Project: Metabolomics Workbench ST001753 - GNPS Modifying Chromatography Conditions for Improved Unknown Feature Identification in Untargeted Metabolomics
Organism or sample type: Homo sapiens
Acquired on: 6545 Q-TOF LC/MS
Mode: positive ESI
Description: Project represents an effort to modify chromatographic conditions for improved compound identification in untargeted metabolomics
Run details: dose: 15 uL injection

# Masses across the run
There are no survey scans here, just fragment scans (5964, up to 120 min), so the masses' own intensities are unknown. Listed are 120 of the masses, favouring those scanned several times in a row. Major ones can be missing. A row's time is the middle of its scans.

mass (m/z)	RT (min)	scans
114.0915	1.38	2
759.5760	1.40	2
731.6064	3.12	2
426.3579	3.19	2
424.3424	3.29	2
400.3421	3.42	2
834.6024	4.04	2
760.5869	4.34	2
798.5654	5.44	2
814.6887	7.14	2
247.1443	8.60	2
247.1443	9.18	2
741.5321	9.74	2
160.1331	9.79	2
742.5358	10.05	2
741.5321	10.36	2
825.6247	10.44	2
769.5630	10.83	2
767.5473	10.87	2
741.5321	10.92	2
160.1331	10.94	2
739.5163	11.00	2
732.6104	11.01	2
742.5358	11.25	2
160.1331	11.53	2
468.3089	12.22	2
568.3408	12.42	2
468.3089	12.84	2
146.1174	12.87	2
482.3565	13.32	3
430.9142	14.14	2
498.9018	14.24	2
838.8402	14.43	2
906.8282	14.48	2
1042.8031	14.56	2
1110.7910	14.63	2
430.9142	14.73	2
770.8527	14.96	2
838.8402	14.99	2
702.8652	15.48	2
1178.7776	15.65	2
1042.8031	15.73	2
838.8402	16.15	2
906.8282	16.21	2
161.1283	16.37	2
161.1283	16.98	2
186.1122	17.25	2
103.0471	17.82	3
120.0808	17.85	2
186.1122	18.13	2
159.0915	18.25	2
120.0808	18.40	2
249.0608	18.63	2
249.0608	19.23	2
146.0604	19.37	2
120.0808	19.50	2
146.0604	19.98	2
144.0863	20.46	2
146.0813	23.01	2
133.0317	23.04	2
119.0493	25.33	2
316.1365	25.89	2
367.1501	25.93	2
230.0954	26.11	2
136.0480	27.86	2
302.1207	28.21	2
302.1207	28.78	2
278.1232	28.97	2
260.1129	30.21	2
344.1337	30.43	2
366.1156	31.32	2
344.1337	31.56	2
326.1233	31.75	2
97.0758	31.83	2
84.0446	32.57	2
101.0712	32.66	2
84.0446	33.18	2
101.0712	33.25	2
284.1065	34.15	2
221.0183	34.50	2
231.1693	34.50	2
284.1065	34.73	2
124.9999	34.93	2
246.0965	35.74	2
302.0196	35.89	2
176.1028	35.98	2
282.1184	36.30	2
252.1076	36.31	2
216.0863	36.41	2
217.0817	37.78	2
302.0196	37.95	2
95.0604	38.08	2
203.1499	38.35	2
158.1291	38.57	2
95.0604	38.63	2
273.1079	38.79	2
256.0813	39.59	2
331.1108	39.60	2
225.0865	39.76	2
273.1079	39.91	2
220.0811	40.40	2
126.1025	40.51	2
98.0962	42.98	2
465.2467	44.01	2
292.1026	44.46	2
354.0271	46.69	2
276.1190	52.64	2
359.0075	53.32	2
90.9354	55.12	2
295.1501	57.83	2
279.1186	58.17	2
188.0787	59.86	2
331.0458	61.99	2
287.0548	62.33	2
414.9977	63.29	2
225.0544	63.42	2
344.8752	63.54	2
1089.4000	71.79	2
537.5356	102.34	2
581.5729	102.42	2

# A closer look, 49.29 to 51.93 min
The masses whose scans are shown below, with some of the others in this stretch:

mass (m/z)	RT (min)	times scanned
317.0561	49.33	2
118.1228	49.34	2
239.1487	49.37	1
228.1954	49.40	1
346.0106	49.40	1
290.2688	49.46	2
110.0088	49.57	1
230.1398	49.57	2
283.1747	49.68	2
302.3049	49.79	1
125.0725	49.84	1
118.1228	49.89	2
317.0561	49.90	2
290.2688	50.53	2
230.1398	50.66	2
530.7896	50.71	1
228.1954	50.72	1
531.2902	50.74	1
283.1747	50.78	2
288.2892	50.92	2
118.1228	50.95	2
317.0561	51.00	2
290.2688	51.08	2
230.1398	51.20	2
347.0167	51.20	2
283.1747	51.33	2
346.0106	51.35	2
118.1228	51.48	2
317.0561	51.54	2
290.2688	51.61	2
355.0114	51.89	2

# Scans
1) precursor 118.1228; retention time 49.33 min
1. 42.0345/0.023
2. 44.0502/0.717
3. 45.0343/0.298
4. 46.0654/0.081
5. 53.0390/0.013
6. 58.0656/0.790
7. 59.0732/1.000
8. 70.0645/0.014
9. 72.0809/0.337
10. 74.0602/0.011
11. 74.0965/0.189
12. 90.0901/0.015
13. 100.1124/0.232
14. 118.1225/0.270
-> [M+H]+ of C6H15NO, probably N,N-Diethylethanolamine, CCN(CC)CCO. Confidence 0.80. Likely class: Organonitrogen compounds.
Chance of each structure for C6H15NO [M+H]+: 80% N,N-Diethylethanolamine, CCN(CC)CCO | 20% other

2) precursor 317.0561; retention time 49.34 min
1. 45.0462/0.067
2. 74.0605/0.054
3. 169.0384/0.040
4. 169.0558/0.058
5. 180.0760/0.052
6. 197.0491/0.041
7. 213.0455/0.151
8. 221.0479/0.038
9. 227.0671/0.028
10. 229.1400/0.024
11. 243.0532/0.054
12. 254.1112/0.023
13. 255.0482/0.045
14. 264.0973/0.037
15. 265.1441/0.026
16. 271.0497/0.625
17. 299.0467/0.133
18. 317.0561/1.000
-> Candidate ion formulas, none certain: C10H13N4O6S+, score 0.19. Losses from the precursor: CH2O2 to 271.0497. By mass alone: 74.0605 C3H8NO+.

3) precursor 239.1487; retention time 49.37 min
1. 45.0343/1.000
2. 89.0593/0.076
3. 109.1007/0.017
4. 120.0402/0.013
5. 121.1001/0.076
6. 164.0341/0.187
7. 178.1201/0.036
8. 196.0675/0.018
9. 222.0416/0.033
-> [M+H]+ of C10H22O6, probably pentaethylene glycol, OCCOCCOCCOCCOCCO. Confidence 0.79. Likely class: Organooxygen compounds.
Chance of each structure for C10H22O6 [M+H]+: 79% pentaethylene glycol, OCCOCCOCCOCCOCCO | 21% other

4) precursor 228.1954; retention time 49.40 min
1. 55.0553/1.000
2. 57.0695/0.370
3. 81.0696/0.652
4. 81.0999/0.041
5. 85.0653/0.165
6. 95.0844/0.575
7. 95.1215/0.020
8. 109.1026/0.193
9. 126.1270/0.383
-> Ion formula probably C13H26NO2+. This scan alone may not settle the call.

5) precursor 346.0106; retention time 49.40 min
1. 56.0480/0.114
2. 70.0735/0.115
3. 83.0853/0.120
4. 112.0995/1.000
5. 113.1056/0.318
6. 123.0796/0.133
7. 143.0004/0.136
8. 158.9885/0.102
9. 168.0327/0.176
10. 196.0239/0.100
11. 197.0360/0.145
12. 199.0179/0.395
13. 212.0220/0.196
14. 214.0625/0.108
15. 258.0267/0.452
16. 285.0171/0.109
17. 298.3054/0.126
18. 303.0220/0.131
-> By mass alone: 83.0853 C6H11+.

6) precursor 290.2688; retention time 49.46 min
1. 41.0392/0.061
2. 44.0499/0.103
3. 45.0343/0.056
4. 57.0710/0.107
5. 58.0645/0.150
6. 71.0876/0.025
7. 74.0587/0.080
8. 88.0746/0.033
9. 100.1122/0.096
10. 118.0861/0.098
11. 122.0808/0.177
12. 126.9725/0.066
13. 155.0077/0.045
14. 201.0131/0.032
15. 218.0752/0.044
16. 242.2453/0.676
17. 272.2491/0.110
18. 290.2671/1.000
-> Ion formula probably C16H36NO3+.

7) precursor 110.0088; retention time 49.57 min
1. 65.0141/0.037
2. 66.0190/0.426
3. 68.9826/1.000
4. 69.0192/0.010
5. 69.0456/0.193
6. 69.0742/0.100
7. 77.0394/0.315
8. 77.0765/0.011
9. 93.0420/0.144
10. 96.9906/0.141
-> Ion formula probably CH4NO5+. Some main peaks are unassigned, so the spectrum may be mixed.

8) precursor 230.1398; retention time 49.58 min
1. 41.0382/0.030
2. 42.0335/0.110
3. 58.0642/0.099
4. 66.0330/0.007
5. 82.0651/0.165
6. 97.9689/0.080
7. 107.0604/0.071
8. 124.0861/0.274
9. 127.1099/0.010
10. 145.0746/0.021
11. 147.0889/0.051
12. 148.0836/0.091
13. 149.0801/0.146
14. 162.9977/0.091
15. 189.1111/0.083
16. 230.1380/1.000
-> By mass alone: 124.0861 C6H10N3+, 107.0604 C6H7N2+, 82.0651 C5H8N+, 58.0642 C3H8N+, 42.0335 C2H4N+.

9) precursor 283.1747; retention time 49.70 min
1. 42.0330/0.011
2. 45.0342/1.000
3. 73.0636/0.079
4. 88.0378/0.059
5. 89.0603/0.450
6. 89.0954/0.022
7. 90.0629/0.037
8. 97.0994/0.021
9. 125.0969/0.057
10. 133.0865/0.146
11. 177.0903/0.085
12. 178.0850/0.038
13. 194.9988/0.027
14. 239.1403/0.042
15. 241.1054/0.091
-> [M+H]+ of C12H26O7, probably Hexaethylene glycol, OCCOCCOCCOCCOCCOCCO. This scan alone may not settle the call. Confidence 0.81.
Chance of each structure for C12H26O7 [M+H]+: 81% Hexaethylene glycol, OCCOCCOCCOCCOCCOCCO | 19% other

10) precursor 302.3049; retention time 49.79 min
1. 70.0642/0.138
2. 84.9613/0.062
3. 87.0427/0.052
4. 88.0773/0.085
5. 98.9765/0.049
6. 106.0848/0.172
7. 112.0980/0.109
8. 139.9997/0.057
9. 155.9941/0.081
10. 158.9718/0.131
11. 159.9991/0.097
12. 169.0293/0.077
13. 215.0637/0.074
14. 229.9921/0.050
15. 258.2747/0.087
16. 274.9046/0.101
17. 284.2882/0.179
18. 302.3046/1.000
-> Ion formula probably C18H40NO2+.

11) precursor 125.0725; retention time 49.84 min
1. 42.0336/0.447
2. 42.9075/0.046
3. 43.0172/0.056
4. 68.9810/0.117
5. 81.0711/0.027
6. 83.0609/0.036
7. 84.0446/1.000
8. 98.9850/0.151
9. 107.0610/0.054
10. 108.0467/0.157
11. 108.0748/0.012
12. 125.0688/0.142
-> Ion formula probably C6H9N2O+. Confidence 0.75.

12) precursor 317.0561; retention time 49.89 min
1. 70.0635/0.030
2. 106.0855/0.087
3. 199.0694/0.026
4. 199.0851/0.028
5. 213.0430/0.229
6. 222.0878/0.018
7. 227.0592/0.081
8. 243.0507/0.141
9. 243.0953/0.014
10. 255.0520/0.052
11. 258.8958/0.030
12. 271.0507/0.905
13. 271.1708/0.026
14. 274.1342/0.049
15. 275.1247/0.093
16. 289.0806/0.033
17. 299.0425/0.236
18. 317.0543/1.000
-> Candidate ion formulas, none certain: C10H13N4O6S+, score 0.15. Losses from the precursor: CH2O2 to 271.0507. By mass alone: 106.0855 C4H12NO2+.

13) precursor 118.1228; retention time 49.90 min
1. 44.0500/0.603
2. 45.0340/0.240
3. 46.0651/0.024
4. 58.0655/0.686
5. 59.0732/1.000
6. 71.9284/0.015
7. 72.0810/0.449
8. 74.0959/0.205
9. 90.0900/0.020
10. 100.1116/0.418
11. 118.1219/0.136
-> [M+H]+ of C6H15NO, probably N,N-Diethylethanolamine, CCN(CC)CCO. Confidence 0.80.
Chance of each structure for C6H15NO [M+H]+: 80% N,N-Diethylethanolamine, CCN(CC)CCO | 20% other

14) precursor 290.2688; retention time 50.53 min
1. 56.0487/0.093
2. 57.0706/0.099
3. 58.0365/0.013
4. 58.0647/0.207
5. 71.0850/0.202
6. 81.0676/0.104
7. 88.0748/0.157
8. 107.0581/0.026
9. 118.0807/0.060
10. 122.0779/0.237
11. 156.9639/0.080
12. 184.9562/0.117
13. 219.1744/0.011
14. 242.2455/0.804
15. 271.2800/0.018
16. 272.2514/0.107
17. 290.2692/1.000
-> Composition C16H36NO3+; not identified further. This scan alone may not settle the call.

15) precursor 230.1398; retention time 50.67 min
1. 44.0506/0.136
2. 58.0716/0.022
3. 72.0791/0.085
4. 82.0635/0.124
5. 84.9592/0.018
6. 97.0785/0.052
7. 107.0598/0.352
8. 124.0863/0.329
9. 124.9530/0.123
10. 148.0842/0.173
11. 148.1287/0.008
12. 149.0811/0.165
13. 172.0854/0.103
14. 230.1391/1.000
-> Composition C12H16N5+; not identified further. This scan alone may not settle the call. Confidence 0.92.

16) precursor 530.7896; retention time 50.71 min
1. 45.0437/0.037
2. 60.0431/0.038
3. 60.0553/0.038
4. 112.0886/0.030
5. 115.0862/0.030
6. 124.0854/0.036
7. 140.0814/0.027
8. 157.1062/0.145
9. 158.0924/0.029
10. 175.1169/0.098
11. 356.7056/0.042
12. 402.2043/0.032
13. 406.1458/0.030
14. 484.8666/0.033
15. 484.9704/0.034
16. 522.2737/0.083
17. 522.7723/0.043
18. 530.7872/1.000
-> By mass alone: 140.0814 C6H10N3O+, 115.0862 C5H11N2O+.

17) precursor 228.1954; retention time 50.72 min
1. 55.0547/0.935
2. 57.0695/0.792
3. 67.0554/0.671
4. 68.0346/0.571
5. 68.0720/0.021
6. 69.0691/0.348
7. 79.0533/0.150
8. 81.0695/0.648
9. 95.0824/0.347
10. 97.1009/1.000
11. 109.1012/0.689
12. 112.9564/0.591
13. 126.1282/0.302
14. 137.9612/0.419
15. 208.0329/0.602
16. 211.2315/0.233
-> Ion formula probably C13H26NO2+. Confidence 0.89.

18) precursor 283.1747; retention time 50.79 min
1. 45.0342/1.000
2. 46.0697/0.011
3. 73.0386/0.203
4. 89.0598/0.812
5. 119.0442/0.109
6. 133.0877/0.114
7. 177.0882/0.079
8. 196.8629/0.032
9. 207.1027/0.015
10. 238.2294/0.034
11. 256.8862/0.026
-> Ion formula probably C12H27O7+. This spectrum alone may not be enough to confirm it. Confidence 0.66.
Chance of each structure for C12H26O7 [M+H]+: 55% Hexaethylene glycol, OCCOCCOCCOCCOCCOCCO | 45% other

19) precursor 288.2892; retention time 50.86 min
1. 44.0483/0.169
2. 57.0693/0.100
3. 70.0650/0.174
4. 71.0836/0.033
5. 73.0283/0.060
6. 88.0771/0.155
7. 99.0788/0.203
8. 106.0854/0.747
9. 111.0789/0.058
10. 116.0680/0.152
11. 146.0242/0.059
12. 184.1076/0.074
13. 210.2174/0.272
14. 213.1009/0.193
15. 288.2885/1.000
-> Composition C17H38NO2+; not identified further.

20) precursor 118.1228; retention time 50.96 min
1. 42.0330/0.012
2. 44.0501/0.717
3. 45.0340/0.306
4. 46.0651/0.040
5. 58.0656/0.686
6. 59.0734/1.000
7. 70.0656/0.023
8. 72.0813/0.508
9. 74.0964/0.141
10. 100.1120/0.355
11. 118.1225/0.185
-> [M+H]+ of C6H15NO, probably N,N-Diethylethanolamine, CCN(CC)CCO. Confidence 0.80. Likely class: Organonitrogen compounds.
Chance of each structure for C6H15NO [M+H]+: 80% N,N-Diethylethanolamine, CCN(CC)CCO | 20% other

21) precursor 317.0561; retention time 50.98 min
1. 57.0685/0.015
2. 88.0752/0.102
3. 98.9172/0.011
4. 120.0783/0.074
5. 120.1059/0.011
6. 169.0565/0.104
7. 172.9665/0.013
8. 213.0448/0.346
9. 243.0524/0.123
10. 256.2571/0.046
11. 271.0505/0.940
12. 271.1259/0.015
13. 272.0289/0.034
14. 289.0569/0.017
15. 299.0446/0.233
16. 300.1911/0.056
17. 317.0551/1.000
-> Candidate ion formulas, none certain: C10H13N4O6S+, score 0.12. Losses from the precursor: H2O to 299.0446, CH2O2 to 271.0505. By mass alone: 88.0752 C4H10NO+.

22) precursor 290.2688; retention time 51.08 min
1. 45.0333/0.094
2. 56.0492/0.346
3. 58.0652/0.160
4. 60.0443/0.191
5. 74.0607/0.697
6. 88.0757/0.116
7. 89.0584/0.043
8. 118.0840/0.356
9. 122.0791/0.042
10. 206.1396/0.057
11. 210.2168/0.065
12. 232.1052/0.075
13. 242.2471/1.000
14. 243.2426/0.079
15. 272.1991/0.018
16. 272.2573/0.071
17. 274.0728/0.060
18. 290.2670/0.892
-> [M+H]+ of C16H35NO3; a weak lead is N,N-bis(2-hydroxyethyl)dodecan-1-amine oxide, CCCCCCCCCCCC[N+]([O-])(CCO)CCO or something close to it. Confidence 0.50. Likely class: Organonitrogen compounds.
Chance of each structure for C16H35NO3 [M+H]+: 29% N,N-bis(2-hydroxyethyl)dodecan-1-amine oxide, CCCCCCCCCCCC[N+]([O-])(CCO)CCO | 71% other

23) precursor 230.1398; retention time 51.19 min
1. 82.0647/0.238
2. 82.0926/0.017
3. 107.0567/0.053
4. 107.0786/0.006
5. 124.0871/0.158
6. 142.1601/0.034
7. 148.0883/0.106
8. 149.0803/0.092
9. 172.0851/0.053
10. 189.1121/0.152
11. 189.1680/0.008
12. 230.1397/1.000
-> Composition C12H16N5+; not identified further. This scan alone may not settle the call.

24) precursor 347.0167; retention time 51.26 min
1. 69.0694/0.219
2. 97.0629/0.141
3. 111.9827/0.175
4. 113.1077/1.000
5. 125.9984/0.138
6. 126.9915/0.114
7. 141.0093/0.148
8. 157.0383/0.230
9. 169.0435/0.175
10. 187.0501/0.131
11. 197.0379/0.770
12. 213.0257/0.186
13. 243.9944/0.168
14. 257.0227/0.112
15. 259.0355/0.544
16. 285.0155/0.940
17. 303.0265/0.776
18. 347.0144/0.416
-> Candidate ion formulas, none certain: C9H14N2NaO7P2+, score 0.10. Losses from the precursor: CO2 to 303.0265. By mass alone: 113.1077 C6H13N2+, 69.0694 C5H9+.

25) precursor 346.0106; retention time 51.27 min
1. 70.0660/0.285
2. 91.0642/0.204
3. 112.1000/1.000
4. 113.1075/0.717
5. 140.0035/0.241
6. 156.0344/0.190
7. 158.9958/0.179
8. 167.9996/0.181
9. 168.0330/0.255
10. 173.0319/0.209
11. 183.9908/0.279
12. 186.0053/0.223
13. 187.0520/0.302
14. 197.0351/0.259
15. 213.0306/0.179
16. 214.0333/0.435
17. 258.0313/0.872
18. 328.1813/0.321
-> By mass alone: 113.1075 C6H13N2+.

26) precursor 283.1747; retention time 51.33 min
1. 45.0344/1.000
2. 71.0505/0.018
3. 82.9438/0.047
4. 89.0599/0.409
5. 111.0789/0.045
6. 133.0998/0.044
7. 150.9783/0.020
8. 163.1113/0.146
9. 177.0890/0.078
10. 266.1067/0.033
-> [M+H]+ of C12H26O7; best candidate, uncertain: Hexaethylene glycol, OCCOCCOCCOCCOCCOCCO. This spectrum alone may not be enough to confirm it. Confidence 0.59.
Chance of each structure for C12H26O7 [M+H]+: 59% Hexaethylene glycol, OCCOCCOCCOCCOCCOCCO | 41% other

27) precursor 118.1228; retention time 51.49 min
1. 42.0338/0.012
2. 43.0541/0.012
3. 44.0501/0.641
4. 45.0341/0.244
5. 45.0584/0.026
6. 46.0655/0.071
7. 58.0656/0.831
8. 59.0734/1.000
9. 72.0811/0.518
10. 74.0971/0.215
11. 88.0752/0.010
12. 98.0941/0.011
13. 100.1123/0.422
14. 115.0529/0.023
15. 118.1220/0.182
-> [M+H]+ of C6H15NO, probably N,N-Diethylethanolamine, CCN(CC)CCO. Confidence 0.80. Likely class: Organonitrogen compounds.
Chance of each structure for C6H15NO [M+H]+: 80% N,N-Diethylethanolamine, CCN(CC)CCO | 20% other

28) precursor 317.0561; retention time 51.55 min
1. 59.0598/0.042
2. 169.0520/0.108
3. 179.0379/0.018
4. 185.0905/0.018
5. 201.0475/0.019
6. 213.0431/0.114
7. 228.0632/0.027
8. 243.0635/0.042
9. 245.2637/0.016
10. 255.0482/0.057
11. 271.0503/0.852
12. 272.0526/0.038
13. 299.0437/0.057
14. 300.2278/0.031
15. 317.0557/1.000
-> Candidate ion formulas, none certain: C10H13N4O6S+, score 0.17. Losses from the precursor: CH2O2 to 271.0503.

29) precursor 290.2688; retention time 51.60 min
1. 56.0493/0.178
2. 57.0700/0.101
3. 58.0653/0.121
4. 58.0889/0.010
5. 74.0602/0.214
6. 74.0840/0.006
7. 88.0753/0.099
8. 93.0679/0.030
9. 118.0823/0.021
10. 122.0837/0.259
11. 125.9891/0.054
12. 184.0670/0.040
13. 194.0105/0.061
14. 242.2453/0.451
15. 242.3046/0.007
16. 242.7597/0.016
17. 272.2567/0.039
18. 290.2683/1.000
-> Composition C16H36NO3+; not identified further. This scan alone may not settle the call.

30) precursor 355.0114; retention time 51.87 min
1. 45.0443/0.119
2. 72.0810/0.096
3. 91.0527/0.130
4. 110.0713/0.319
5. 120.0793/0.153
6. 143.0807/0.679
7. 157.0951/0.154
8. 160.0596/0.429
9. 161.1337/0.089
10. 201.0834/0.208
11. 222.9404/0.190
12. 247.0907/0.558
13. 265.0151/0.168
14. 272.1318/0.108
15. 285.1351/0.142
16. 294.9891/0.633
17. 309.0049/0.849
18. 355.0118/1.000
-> Ion C14H16BrN2O2S+, likely [M+H]+ of C14H15BrN2O2S; structure open. This scan alone may not settle the call. Confidence 0.74.

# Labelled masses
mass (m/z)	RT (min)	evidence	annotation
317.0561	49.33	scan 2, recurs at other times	not assigned (perhaps background, or a peak's tail)
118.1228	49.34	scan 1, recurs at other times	likely N,N-Diethylethanolamine, C6H15NO [M+H]+, usually a lab contaminant (perhaps background, or a peak's tail)
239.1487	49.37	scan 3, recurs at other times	likely pentaethylene glycol, C10H22O6 [M+H]+, usually a lab contaminant (perhaps background, or a peak's tail)
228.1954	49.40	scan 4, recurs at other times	tentatively C13H26NO2+ (perhaps background, or a peak's tail)
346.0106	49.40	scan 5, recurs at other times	not assigned (perhaps background, or a peak's tail)
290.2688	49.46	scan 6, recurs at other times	tentatively C16H36NO3+ (perhaps background, or a peak's tail)
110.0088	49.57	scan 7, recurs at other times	tentatively CH4NO5+ (the spectrum may be mixed) (perhaps background, or a peak's tail)
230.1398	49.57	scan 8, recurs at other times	not assigned (perhaps background, or a peak's tail)
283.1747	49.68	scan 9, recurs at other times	likely Hexaethylene glycol, C12H26O7 [M+H]+, usually a lab contaminant (perhaps background, or a peak's tail)
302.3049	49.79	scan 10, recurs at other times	tentatively C18H40NO2+ (perhaps background, or a peak's tail)
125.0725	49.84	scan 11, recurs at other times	tentatively C6H9N2O+ (perhaps background, or a peak's tail)
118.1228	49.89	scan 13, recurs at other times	likely N,N-Diethylethanolamine, C6H15NO [M+H]+, usually a lab contaminant (perhaps background, or a peak's tail)
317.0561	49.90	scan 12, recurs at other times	not assigned (perhaps background, or a peak's tail)
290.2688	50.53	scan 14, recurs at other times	probably C16H36NO3+ (perhaps background, or a peak's tail)
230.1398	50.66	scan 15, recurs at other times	probably C12H16N5+ (perhaps background, or a peak's tail)
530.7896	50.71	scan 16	not assigned
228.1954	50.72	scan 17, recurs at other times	tentatively C13H26NO2+ (perhaps background, or a peak's tail)
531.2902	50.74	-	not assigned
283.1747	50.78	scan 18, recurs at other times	tentatively C12H27O7+ (perhaps background, or a peak's tail)
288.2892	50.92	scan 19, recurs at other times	probably C17H38NO2+ (perhaps background, or a peak's tail)
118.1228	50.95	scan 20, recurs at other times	likely N,N-Diethylethanolamine, C6H15NO [M+H]+, usually a lab contaminant (perhaps background, or a peak's tail)
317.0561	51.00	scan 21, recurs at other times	not assigned (perhaps background, or a peak's tail)
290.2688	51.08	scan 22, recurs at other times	tentatively N,N-bis(2-hydroxyethyl)dodecan-1-amine oxide or an isomer, C16H35NO3 [M+H]+, usually a lab contaminant (perhaps background, or a peak's tail)
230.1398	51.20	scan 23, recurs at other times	probably C12H16N5+ (perhaps background, or a peak's tail)
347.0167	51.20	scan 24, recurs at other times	not assigned (perhaps background, or a peak's tail)
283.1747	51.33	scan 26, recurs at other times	tentatively Hexaethylene glycol, C12H26O7 [M+H]+, usually a lab contaminant (perhaps background, or a peak's tail)
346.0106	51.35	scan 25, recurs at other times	not assigned (perhaps background, or a peak's tail)
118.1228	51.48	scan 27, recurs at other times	likely N,N-Diethylethanolamine, C6H15NO [M+H]+, usually a lab contaminant (perhaps background, or a peak's tail)
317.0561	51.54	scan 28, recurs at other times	not assigned (perhaps background, or a peak's tail)
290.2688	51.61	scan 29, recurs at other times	probably C16H36NO3+ (perhaps background, or a peak's tail)
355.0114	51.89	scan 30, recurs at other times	probably C14H15BrN2O2S [M+H]+ (perhaps background, or a peak's tail)